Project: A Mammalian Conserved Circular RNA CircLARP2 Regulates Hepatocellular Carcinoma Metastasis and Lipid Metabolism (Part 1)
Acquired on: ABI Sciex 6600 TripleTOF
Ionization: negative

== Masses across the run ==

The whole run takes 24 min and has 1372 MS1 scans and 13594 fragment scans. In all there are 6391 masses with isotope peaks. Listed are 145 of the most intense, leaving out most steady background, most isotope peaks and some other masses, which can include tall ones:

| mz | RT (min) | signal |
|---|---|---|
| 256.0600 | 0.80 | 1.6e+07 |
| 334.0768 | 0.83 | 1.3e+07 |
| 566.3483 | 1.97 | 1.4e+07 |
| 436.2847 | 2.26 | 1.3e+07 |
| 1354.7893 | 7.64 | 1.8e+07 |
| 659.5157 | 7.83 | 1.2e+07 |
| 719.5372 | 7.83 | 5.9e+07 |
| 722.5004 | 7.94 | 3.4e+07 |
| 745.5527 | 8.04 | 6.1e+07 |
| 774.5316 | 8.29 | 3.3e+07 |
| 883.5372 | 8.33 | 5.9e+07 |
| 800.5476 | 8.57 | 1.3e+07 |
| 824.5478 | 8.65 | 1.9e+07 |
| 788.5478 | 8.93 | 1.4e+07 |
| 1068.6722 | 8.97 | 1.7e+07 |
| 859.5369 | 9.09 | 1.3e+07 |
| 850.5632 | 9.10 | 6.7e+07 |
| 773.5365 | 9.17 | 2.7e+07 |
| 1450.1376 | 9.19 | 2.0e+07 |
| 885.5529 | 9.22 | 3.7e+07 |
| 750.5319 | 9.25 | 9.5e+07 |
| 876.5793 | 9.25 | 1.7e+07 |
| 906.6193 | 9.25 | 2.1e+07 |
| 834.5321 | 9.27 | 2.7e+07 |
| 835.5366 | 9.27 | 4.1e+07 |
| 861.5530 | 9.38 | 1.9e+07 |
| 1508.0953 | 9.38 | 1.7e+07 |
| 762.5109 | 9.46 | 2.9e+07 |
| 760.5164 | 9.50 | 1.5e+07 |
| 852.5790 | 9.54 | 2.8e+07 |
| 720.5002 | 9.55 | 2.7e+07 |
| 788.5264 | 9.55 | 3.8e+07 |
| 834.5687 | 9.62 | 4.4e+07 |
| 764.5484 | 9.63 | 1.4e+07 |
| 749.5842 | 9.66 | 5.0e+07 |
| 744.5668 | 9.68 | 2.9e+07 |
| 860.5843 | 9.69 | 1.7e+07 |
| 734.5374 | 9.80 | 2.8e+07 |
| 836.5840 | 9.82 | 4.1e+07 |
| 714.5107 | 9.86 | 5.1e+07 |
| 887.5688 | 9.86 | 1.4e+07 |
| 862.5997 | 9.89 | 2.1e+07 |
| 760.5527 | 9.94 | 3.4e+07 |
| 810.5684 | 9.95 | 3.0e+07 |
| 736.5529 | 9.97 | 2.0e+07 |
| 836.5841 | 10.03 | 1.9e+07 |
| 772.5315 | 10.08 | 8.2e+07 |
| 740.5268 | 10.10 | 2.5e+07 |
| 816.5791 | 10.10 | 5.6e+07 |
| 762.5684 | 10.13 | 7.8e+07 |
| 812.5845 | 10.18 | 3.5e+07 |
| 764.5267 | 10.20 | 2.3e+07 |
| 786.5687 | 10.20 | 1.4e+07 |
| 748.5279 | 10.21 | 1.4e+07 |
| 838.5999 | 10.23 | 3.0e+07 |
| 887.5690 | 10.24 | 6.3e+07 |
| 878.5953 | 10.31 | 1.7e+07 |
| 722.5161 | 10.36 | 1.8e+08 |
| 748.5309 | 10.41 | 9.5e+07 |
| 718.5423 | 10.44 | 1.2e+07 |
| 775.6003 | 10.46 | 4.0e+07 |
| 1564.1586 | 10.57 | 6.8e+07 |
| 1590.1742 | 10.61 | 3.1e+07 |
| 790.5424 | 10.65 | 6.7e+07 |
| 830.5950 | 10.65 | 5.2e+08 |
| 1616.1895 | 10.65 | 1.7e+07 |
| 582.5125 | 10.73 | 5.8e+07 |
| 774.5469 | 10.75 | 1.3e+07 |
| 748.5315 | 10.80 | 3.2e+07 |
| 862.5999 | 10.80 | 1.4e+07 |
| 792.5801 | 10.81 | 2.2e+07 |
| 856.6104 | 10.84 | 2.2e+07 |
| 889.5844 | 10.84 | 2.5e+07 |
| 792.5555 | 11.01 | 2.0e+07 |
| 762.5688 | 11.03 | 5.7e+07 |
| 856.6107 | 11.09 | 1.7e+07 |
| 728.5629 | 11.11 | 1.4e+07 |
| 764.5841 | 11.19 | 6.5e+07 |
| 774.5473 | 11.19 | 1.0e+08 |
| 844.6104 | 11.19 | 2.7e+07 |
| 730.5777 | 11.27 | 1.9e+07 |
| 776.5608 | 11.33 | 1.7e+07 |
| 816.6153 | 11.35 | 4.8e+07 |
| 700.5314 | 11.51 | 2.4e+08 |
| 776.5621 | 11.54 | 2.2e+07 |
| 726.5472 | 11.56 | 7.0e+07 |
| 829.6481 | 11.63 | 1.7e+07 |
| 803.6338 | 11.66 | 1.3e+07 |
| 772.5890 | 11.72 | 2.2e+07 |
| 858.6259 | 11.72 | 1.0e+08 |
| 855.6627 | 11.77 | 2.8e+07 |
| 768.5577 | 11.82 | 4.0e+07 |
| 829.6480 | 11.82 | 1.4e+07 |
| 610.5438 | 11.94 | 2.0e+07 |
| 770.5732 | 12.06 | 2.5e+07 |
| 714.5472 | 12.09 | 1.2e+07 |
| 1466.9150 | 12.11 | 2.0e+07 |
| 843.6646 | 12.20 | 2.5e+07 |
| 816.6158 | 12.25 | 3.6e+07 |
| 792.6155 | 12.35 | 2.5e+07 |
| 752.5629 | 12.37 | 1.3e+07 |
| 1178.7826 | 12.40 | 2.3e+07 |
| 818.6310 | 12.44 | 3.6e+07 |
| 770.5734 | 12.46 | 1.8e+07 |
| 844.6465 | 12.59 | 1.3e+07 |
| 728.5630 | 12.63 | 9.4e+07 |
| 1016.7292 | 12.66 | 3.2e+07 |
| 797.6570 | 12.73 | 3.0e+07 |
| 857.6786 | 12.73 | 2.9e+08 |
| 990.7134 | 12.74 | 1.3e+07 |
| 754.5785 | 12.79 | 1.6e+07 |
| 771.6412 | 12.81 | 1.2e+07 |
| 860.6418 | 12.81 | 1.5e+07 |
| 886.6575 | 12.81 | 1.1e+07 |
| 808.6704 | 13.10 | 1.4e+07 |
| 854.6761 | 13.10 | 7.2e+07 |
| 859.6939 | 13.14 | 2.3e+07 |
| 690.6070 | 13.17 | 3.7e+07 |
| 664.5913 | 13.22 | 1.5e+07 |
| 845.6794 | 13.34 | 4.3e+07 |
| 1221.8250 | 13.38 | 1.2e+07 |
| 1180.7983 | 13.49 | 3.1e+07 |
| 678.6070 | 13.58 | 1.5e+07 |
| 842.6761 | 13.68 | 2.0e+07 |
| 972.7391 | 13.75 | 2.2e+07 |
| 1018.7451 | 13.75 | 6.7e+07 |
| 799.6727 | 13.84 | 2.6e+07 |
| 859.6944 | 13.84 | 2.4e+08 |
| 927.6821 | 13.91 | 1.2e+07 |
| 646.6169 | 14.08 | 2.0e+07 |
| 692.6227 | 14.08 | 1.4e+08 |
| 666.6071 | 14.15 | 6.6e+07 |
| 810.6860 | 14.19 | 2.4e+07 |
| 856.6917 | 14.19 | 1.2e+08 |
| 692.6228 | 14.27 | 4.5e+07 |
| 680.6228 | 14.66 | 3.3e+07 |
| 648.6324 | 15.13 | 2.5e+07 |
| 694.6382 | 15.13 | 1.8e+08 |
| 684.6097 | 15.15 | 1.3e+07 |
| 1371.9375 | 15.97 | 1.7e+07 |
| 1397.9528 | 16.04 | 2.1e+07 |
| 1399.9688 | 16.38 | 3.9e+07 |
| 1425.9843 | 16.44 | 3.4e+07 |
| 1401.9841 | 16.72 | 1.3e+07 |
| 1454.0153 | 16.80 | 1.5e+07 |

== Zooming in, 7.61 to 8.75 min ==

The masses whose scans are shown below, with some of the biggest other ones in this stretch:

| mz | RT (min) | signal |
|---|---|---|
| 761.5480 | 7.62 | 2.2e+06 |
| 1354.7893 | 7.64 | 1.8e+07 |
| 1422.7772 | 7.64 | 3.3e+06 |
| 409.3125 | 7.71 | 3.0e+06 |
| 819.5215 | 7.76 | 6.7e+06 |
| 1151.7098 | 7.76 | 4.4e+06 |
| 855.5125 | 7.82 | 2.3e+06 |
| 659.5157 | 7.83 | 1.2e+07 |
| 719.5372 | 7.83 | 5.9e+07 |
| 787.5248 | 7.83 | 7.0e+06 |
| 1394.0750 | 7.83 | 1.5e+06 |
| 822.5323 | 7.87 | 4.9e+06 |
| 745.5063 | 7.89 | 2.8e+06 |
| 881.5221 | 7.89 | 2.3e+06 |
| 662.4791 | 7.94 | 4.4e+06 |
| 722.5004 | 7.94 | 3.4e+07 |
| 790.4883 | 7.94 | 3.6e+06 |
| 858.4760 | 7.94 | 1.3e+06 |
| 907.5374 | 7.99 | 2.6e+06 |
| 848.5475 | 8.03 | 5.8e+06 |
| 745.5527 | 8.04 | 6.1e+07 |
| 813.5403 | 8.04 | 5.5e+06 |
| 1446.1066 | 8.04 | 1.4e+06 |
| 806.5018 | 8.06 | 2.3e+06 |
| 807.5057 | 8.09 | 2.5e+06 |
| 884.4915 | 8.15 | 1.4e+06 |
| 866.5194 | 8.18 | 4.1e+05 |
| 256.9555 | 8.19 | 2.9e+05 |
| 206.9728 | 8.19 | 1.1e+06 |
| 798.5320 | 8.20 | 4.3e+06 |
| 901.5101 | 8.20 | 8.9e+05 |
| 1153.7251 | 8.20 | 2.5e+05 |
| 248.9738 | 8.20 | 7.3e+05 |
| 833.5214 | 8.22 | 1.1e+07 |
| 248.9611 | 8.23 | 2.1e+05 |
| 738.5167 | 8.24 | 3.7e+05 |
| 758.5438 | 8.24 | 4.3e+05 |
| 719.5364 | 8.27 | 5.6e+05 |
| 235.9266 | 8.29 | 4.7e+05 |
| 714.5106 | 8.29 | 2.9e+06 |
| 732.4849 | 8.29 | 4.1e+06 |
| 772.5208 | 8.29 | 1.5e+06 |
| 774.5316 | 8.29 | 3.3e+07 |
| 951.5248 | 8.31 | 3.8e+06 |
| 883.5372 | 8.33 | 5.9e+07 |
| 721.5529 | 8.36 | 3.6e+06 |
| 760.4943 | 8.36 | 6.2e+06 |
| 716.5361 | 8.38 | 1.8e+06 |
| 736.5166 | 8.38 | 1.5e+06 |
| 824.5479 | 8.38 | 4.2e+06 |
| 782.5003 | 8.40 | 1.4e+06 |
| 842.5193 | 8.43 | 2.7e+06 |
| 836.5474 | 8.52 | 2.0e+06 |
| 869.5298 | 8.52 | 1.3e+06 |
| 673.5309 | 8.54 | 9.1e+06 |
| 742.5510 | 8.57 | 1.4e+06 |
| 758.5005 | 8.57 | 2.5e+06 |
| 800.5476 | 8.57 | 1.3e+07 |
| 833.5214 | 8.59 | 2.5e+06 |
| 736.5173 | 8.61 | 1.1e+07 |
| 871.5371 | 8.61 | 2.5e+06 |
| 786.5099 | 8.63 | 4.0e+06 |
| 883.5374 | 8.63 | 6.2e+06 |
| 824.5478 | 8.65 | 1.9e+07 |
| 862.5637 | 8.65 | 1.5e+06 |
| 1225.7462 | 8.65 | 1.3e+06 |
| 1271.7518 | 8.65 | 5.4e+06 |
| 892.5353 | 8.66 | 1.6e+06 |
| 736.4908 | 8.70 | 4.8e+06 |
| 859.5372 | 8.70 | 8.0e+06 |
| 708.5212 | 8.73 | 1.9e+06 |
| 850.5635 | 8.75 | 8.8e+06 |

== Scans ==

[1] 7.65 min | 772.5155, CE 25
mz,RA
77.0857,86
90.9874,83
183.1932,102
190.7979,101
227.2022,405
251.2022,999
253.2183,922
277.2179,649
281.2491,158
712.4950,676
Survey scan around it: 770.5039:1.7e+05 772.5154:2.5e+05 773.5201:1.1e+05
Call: Fragments are those of a phosphatidylcholine. Mass fits PC 32:3, C40H74NO8P, as [M+HCOO]-. Only the total of carbons and double bonds is known.
Annotated peaks: 227.2022 = C14H27O2-; 251.2022 = C16H27O2-; 253.2183 = C16H29O2-; 277.2179 = C18H29O2-; 281.2491 = C18H33O2-; 712.4950 = C39H71NO8P- loss of C2H4O2

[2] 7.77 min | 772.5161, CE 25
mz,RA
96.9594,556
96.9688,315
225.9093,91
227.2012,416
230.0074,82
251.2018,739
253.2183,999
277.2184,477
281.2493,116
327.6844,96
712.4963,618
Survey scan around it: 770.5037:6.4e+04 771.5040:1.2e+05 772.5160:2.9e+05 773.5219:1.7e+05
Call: phosphatidylcholine; PC 32:3; C40H74NO8P; [M+HCOO]-.
Annotated peaks: 230.0074 = C4H9NO8P-; 251.2018 = C16H27O2-; 253.2183 = C16H29O2-; 277.2184 = C18H29O2-; 281.2493 = C18H33O2-; 712.4963 = C39H71NO8P- loss of C2H4O2

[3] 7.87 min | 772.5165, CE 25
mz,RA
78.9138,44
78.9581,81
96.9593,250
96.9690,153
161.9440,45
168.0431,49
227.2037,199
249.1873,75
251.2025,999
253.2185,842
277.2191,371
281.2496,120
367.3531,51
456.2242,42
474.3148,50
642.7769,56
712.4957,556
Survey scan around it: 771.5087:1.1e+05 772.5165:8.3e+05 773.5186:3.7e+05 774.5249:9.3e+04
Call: phosphatidylcholine; PC 16:1_16:2; C40H74NO8P; [M+HCOO]-.
Annotated peaks: 96.9690 = H2O4P-; 168.0431 = C4H11NO4P-; 249.1873 = C16H25O2-; 251.2025 = C16H27O2-; 253.2185 = C16H29O2-; 277.2191 = C18H29O2-; 281.2496 = C18H33O2-; 712.4957 = C39H71NO8P- loss of C2H4O2

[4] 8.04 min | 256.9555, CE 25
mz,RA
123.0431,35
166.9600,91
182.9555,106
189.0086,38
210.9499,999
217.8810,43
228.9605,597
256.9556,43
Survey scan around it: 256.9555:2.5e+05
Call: Likely inorganic or metal-containing ion. (p = 0.80)

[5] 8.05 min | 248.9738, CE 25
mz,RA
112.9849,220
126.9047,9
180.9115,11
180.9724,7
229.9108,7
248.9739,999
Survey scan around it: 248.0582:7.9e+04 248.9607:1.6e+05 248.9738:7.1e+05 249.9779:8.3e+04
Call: Likely inorganic or metal-containing ion. This scan alone may not settle the call. (p = 0.78)

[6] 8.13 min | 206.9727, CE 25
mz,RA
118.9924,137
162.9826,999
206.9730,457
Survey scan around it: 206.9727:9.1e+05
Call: Likely inorganic or metal-containing ion. This scan alone may not settle the call. (p = 0.78)

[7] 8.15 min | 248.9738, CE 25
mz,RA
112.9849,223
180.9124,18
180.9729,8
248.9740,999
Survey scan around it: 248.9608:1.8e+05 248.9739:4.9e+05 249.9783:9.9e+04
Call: Likely inorganic or metal-containing ion. This scan alone may not settle the call. (p = 0.78)

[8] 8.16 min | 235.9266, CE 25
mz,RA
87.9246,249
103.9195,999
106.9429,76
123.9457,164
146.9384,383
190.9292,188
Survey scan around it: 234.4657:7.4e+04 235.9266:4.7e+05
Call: Likely inorganic or metal-containing ion. (p = 0.80)

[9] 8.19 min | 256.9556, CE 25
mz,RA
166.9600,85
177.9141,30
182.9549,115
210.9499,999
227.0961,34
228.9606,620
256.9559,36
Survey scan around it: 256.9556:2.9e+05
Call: Likely inorganic or metal-containing ion. (p = 0.80)

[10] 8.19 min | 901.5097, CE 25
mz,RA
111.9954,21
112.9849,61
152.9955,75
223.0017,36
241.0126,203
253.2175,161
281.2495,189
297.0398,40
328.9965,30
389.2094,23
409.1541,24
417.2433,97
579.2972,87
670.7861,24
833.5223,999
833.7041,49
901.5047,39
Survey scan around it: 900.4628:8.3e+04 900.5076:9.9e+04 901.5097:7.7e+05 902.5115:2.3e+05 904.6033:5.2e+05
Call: Ion formula probably C44H79NaO15P-. This ion alone may not settle the call. (p = 0.72).
Annotated peaks: 253.2175 = C16H29O2-; 281.2495 = C18H33O2-; 579.2972 = C27H48O11P-; 833.5223 = C43H78O13P- loss of CHNaO2; 901.5047 = C44H79NaO15P- (precursor)

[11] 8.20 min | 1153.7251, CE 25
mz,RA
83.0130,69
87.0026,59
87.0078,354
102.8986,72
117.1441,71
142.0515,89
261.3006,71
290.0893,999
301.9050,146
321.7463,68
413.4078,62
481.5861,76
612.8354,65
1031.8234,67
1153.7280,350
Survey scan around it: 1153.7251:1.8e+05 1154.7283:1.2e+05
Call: C57H105N2O21-; most likely C57H106N2O21 as [M-H]-. No structure assigned. (p = 0.79).
Annotated peaks: 142.0515 = C6H8NO3-; 290.0893 = C11H16NO8-; 1153.7280 = C57H105N2O21- (precursor)
Ranked candidates for C57H106N2O21 [M-H]-: GM3 d18:0/16:0, CCCCCCCCCCCCCCCC(=O)NC(COC1OC(CO)C(OC2OC(CO)C(O)C(OC3(C(=O)O)CC(O)C(NC(C)=O)C(C(O)C(O)CO)O3)C2O)C(O)C1O)C(O)CCCCCCCCCCCCCCC (26%); GM3 d20:0/14:0, CCCCCCCCCCCCCCCCCC(O)C(COC1OC(CO)C(OC2OC(CO)C(O)C(OC3(C(=O)O)CC(O)C(NC(C)=O)C(C(O)C(O)CO)O3)C2O)C(O)C1O)NC(=O)CCCCCCCCCCCCC (16%); CCCCCCCCCCCCCCCCCCC(=O)NC(COC1OC(CO)C(OC2OC(CO)C(O)C(OC3(C(=O)O)CC(O)C(NC(C)=O)C(C(O)C(O)CO)O3)C2O)C(O)C1O)C(O)CCCCCCCCCCCC (5%); other (53%)

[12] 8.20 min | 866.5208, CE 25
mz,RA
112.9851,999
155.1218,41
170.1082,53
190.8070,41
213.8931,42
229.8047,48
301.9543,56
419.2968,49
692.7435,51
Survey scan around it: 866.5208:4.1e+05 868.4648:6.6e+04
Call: Ion formula probably C44H78NNaO12P-. This ion alone may not settle the call. (p = 0.77).
Annotated peaks: 112.9851 = C2H2NaO4-; 301.9543 = C3H6NNaO12P-; 419.2968 = C29H39O2-

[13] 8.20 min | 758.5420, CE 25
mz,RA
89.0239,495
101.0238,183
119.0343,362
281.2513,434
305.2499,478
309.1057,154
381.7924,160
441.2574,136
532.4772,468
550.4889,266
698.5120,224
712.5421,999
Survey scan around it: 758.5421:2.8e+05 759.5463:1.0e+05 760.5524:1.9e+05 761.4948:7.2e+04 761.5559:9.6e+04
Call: Composition C41H76NO11-; not identified further.

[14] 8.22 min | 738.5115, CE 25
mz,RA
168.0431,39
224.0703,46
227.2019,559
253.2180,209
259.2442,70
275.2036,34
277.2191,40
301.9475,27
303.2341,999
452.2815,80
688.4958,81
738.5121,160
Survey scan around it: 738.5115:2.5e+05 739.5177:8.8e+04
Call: Ion formula probably C41H73NO8P-. This ion alone may not settle the call. (p = 0.69).
Annotated peaks: 224.0703 = C7H15NO5P-; 227.2019 = C14H27O2-; 253.2180 = C16H29O2-; 259.2442 = C19H31-; 303.2341 = C20H31O2-; 688.4958 = C37H71NO8P- loss of C4H2; 738.5121 = C41H73NO8P- (precursor)

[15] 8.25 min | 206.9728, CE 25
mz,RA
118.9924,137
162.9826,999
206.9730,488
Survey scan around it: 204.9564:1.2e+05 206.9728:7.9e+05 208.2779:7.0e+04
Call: Likely inorganic or metal-containing ion. (p = 0.80)

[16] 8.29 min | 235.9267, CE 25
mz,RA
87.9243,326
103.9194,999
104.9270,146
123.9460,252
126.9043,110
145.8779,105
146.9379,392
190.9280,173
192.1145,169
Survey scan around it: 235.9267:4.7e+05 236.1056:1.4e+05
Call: Likely inorganic or metal-containing ion. (p = 0.80)

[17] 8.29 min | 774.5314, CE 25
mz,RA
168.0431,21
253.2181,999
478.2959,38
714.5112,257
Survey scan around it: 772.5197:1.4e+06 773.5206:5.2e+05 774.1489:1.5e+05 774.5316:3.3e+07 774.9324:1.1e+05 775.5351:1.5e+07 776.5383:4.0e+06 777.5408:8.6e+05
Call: Likely the lipid PC 32:2 (C40H76NO8P, [M+HCOO]-). (p = 0.72).
Annotated peaks: 253.2181 = C16H29O2-; 714.5112 = C39H73NO8P- loss of C2H4O2

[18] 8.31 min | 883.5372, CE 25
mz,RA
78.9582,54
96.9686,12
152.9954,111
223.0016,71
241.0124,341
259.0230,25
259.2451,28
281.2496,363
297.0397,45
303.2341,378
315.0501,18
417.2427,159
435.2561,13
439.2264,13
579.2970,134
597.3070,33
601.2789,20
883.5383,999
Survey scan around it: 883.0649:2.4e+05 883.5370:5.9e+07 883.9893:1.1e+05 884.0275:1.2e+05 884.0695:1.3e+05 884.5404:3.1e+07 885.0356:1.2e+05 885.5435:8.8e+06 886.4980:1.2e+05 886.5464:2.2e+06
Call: Fragments are those of a phosphatidylinositol. Mass fits PI 18:1_20:4, C47H81O13P, as [M-H]-. Double-bond positions are not determined.
Annotated peaks: 152.9954 = C3H6O5P-; 223.0016 = C6H8O7P-; 241.0124 = C6H10O8P-; 259.0230 = C6H12O9P-; 281.2496 = C18H33O2-; 297.0397 = C9H14O9P-; 303.2341 = C20H31O2-; 315.0501 = C9H16O10P-; 417.2427 = C21H38O6P-; 579.2970 = C27H48O11P-; 597.3070 = C27H50O12P-; 601.2789 = C29H46O11P-; 883.5383 = C47H80O13P- (precursor)

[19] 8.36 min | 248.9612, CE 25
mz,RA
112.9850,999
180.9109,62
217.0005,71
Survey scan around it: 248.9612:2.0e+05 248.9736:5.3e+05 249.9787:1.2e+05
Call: Composition C10H2O6P-; not identified further. May be an in-source fragment. The spectrum may be mixed.

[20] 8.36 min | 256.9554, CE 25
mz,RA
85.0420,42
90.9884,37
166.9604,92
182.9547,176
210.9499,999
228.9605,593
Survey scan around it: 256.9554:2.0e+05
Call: Likely inorganic or metal-containing ion. (p = 0.80)

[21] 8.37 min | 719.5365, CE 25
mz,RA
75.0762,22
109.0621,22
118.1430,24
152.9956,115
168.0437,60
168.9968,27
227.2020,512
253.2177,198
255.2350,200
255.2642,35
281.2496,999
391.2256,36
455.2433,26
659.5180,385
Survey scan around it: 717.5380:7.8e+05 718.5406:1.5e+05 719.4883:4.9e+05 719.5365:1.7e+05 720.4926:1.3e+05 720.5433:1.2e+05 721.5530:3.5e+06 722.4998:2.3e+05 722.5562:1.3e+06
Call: Ion formula probably C38H76N2O8P-. (p = 0.83) The spectrum may be mixed.
Annotated peaks: 168.0437 = C4H11NO4P-; 227.2020 = C14H27O2-; 253.2177 = C16H29O2-; 281.2496 = C18H33O2-

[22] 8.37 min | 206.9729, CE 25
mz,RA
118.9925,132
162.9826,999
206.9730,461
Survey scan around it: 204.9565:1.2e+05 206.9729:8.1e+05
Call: Likely inorganic or metal-containing ion. (p = 0.80)

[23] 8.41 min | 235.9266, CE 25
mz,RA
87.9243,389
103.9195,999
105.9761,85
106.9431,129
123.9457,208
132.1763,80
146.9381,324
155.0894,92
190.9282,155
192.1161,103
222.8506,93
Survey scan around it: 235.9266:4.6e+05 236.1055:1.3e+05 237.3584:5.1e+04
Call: Likely inorganic or metal-containing ion. (p = 0.80)

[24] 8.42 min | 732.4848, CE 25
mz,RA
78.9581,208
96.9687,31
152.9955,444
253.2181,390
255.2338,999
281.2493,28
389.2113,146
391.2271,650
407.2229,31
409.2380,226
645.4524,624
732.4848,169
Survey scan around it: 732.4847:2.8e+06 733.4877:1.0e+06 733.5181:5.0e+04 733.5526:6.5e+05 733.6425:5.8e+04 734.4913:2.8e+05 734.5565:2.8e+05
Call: phosphatidylserine; PS 16:0_16:1; C38H72NO10P; [M-H]-.
Annotated peaks: 152.9955 = C3H6O5P-; 253.2181 = C16H29O2-; 255.2338 = C16H31O2-; 389.2113 = C19H34O6P-; 391.2271 = C19H36O6P-; 409.2380 = C19H38O7P-; 645.4524 = C35H66O8P- loss of C3H5NO2; 732.4848 = C38H71NO10P- (precursor)

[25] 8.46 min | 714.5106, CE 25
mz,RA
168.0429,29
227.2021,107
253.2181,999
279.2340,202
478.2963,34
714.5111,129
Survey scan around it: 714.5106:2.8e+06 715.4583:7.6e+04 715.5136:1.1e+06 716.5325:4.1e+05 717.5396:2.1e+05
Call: Comes out with scan 17, which has this ion among its fragments, so it may be a piece formed before the scan. Without that clue: Composition C39H73NO8P-; not identified further. (p = 1.00). Class: Glycerophospholipids.
Annotated peaks: 227.2021 = C14H27O2-; 253.2181 = C16H29O2-; 279.2340 = C18H31O2-; 714.5111 = C39H73NO8P- (precursor)

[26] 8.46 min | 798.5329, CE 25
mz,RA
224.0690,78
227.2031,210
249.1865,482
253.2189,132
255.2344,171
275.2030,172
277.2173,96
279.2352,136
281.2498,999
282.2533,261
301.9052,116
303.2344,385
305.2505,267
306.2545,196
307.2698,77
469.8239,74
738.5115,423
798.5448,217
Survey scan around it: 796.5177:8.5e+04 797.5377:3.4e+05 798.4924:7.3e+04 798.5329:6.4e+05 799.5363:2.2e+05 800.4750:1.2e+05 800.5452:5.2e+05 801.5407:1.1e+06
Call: Lipid: PC 34:4 (C42H76NO8P, [M+HCOO]-).
Annotated peaks: 227.2031 = C14H27O2-; 249.1865 = C16H25O2-; 253.2189 = C16H29O2-; 255.2344 = C16H31O2-; 275.2030 = C18H27O2-; 277.2173 = C18H29O2-; 281.2498 = C18H33O2-; 303.2344 = C20H31O2-; 305.2505 = C20H33O2-; 738.5115 = C41H73NO8P- loss of C2H4O2

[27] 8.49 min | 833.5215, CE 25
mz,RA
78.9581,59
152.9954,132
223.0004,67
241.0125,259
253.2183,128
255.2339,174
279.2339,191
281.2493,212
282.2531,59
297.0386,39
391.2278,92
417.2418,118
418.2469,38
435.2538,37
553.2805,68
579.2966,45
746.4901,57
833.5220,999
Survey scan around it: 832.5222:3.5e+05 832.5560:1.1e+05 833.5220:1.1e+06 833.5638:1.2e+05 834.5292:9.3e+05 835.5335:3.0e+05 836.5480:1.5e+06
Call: PI 34:2, C43H79O13P, [M-H]-; phosphatidylinositol by its class-specific fragments. Sum composition; the individual chains are not resolved.
Annotated peaks: 152.9954 = C3H6O5P-; 241.0125 = C6H10O8P-; 253.2183 = C16H29O2-; 255.2339 = C16H31O2-; 279.2339 = C18H31O2-; 281.2493 = C18H33O2-; 297.0386 = C9H14O9P-; 391.2278 = C19H36O6P-; 417.2418 = C21H38O6P-; 435.2538 = C21H40O7P-; 553.2805 = C25H46O11P-; 579.2966 = C27H48O11P-; 833.5220 = C43H78O13P- (precursor)

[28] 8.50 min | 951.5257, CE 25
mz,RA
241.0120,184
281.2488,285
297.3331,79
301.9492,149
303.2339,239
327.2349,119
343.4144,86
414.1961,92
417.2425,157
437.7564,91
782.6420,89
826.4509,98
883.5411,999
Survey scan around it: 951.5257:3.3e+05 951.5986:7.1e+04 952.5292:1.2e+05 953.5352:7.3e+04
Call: Appears at about the same time as scan 18, and together they fit one molecule, C47H81O13P, as [M-H]- there and [M-H+HCOONa]- here. The ion is then C48H81NaO15P-.

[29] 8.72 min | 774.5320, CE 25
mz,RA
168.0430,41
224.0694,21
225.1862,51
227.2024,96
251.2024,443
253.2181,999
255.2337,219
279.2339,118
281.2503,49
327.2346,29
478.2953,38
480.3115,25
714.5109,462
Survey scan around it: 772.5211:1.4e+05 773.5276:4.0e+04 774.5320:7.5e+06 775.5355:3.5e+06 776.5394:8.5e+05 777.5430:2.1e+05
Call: Fragments are those of a phosphatidylcholine. Mass fits PC 16:1_16:1, C40H76NO8P, as [M+HCOO]-.
Annotated peaks: 168.0430 = C4H11NO4P-; 225.1862 = C14H25O2-; 227.2024 = C14H27O2-; 251.2024 = C16H27O2-; 253.2181 = C16H29O2-; 255.2337 = C16H31O2-; 279.2339 = C18H31O2-; 281.2503 = C18H33O2-; 714.5109 = C39H73NO8P- loss of C2H4O2

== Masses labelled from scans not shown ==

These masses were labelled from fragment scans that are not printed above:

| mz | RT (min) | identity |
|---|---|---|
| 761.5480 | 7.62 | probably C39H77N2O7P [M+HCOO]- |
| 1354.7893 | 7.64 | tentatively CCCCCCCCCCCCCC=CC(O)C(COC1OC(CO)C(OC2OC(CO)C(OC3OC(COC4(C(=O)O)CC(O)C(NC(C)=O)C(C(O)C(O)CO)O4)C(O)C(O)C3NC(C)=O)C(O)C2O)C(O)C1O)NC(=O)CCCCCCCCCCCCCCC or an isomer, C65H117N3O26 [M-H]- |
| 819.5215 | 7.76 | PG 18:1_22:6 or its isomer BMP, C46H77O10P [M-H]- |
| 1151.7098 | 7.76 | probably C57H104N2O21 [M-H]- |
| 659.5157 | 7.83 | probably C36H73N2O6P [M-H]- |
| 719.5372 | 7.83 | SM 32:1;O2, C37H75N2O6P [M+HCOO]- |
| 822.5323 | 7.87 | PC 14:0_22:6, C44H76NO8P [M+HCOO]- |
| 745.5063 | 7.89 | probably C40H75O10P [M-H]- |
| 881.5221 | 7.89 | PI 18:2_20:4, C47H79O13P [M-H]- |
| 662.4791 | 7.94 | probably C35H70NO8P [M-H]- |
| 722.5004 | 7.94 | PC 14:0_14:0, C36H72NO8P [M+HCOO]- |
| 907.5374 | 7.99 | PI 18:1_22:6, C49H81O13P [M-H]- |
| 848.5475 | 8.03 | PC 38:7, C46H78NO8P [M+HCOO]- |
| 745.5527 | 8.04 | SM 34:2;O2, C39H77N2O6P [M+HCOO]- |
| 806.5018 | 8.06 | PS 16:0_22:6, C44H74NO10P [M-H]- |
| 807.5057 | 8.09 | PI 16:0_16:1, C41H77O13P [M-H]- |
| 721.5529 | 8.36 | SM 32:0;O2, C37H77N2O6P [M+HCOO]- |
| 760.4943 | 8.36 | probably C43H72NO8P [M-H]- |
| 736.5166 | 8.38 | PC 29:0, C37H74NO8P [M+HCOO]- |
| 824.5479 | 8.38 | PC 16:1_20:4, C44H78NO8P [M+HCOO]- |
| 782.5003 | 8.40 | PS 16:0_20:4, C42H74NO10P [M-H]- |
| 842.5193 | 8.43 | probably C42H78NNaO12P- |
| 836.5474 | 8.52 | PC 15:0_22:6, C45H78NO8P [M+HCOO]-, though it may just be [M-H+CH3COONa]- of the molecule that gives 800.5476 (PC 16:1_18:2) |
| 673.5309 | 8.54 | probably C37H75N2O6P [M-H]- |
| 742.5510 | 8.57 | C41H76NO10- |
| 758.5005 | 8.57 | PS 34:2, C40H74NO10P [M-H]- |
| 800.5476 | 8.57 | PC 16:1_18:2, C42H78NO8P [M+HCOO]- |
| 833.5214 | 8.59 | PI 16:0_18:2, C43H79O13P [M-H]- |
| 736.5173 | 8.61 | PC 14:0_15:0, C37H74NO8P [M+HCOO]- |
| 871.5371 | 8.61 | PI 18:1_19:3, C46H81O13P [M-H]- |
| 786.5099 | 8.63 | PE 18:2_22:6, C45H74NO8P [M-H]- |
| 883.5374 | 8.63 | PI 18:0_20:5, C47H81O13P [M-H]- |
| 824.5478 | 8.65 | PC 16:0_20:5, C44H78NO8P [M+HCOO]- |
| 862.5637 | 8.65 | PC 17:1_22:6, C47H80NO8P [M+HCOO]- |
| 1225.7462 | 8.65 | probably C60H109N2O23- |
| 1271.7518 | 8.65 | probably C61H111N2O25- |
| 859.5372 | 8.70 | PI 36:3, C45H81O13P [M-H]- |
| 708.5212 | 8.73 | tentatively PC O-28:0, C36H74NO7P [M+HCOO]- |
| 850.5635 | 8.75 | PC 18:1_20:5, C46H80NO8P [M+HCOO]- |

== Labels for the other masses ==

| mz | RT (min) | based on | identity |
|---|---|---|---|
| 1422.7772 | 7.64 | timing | probably [M-H+HCOONa]- of the molecule that gives 1354.7893 (C65H117N3O26) |
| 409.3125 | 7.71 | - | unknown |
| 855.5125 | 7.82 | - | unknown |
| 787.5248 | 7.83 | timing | probably [M+HCOO+HCOONa]- of the molecule that gives 719.5372 (SM 32:1;O2) |
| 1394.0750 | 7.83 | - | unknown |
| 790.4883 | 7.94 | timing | probably [M+HCOO+HCOONa]- of the molecule that gives 722.5004 (PC 14:0_14:0) |
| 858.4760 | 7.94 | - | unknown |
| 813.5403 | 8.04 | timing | probably [M+HCOO+HCOONa]- of the molecule that gives 745.5527 (SM 34:2;O2) |
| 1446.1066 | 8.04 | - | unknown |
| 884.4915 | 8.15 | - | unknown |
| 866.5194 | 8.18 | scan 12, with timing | probably [M+HCOO+HCOONa]- of the molecule that gives 798.5320 (PC 34:4) |
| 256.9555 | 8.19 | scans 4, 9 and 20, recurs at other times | probably an inorganic or metal-containing ion (perhaps background, or a peak's tail) |
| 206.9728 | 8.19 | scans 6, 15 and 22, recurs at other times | probably an inorganic or metal-containing ion (perhaps background, or a peak's tail) |
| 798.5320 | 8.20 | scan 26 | PC 34:4, C42H76NO8P [M+HCOO]- |
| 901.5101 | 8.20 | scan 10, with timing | probably [M-H+HCOONa]- of the molecule that gives 833.5214 (PI 34:2) |
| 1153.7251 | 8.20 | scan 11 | probably C57H106N2O21 [M-H]- |
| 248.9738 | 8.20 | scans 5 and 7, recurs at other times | probably an inorganic or metal-containing ion (perhaps background, or a peak's tail) |
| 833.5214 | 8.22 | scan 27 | PI 34:2, C43H79O13P [M-H]- |
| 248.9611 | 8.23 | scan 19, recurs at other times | probably C10H2O6P- (the spectrum may be mixed) (perhaps background, or a peak's tail) |
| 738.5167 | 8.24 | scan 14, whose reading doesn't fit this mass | unknown |
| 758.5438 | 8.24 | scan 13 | probably C41H76NO11- |
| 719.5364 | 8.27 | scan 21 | tentatively C38H76N2O8P- (the spectrum may be mixed) |
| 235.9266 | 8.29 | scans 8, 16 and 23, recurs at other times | probably an inorganic or metal-containing ion (perhaps background, or a peak's tail) |
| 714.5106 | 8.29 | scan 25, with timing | C39H73NO8P-, probably an in-source fragment of the molecule that gives 774.5316 (likely PC 32:2) |
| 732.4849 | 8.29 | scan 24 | PS 16:0_16:1, C38H72NO10P [M-H]- |
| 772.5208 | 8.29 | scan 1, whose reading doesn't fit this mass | unknown |
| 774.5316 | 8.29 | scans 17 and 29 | likely PC 32:2, C40H76NO8P [M+HCOO]- |
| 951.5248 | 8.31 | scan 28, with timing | probably [M-H+HCOONa]- of the molecule that gives 883.5372 (PI 18:1_20:4) |
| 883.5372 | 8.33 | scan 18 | PI 18:1_20:4, C47H81O13P [M-H]- |
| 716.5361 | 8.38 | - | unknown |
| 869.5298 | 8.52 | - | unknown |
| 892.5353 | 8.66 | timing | probably [M+HCOO+HCOONa]- of the molecule that gives 824.5478 (PC 16:0_20:5) |
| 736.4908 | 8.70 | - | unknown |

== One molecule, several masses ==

- At 7.64 min, 2 masses probably come from one molecule, tentatively CCCCCCCCCCCCCC=CC(O)C(COC1OC(CO)C(OC2OC(CO)C(OC3OC(COC4(C(=O)O)CC(O)C(NC(C)=O)C(C(O)C(O)CO)O4)C(O)C(O)C3NC(C)=O)C(O)C2O)C(O)C1O)NC(=O)CCCCCCCCCCCCCCC or an isomer (C65H117N3O26): 1354.7893 [M-H]- and 1422.7772 [M-H+HCOONa]-.
- At 7.83 min, 2 masses probably come from one molecule, SM 32:1;O2 (C37H75N2O6P): 719.5372 [M+HCOO]- and 787.5248 [M+HCOO+HCOONa]-.
- At 7.94 min, 2 masses probably come from one molecule, PC 14:0_14:0 (C36H72NO8P): 722.5004 [M+HCOO]- and 790.4883 [M+HCOO+HCOONa]-.
- At 8.04 min, 2 masses probably come from one molecule, SM 34:2;O2 (C39H77N2O6P): 745.5527 [M+HCOO]- and 813.5403 [M+HCOO+HCOONa]-.
- At 8.20 min, 2 masses probably come from one molecule, PC 34:4 (C42H76NO8P): 798.5320 [M+HCOO]- and 866.5194 [M+HCOO+HCOONa]-.
- At 8.22 min, 2 masses probably come from one molecule, PI 34:2 (C43H79O13P): 833.5214 [M-H]- and 901.5101 [M-H+HCOONa]-.
- At 8.29 min, 2 masses probably come from one molecule, likely PC 32:2 (C40H76NO8P): 774.5316 [M+HCOO]- and 714.5106 fragment.
- At 8.33 min, 2 masses probably come from one molecule, PI 18:1_20:4 (C47H81O13P): 883.5372 [M-H]- and 951.5248 [M-H+HCOONa]-.
- At 8.65 min, 2 masses probably come from one molecule, PC 16:0_20:5 (C44H78NO8P): 824.5478 [M+HCOO]- and 892.5353 [M+HCOO+HCOONa]-.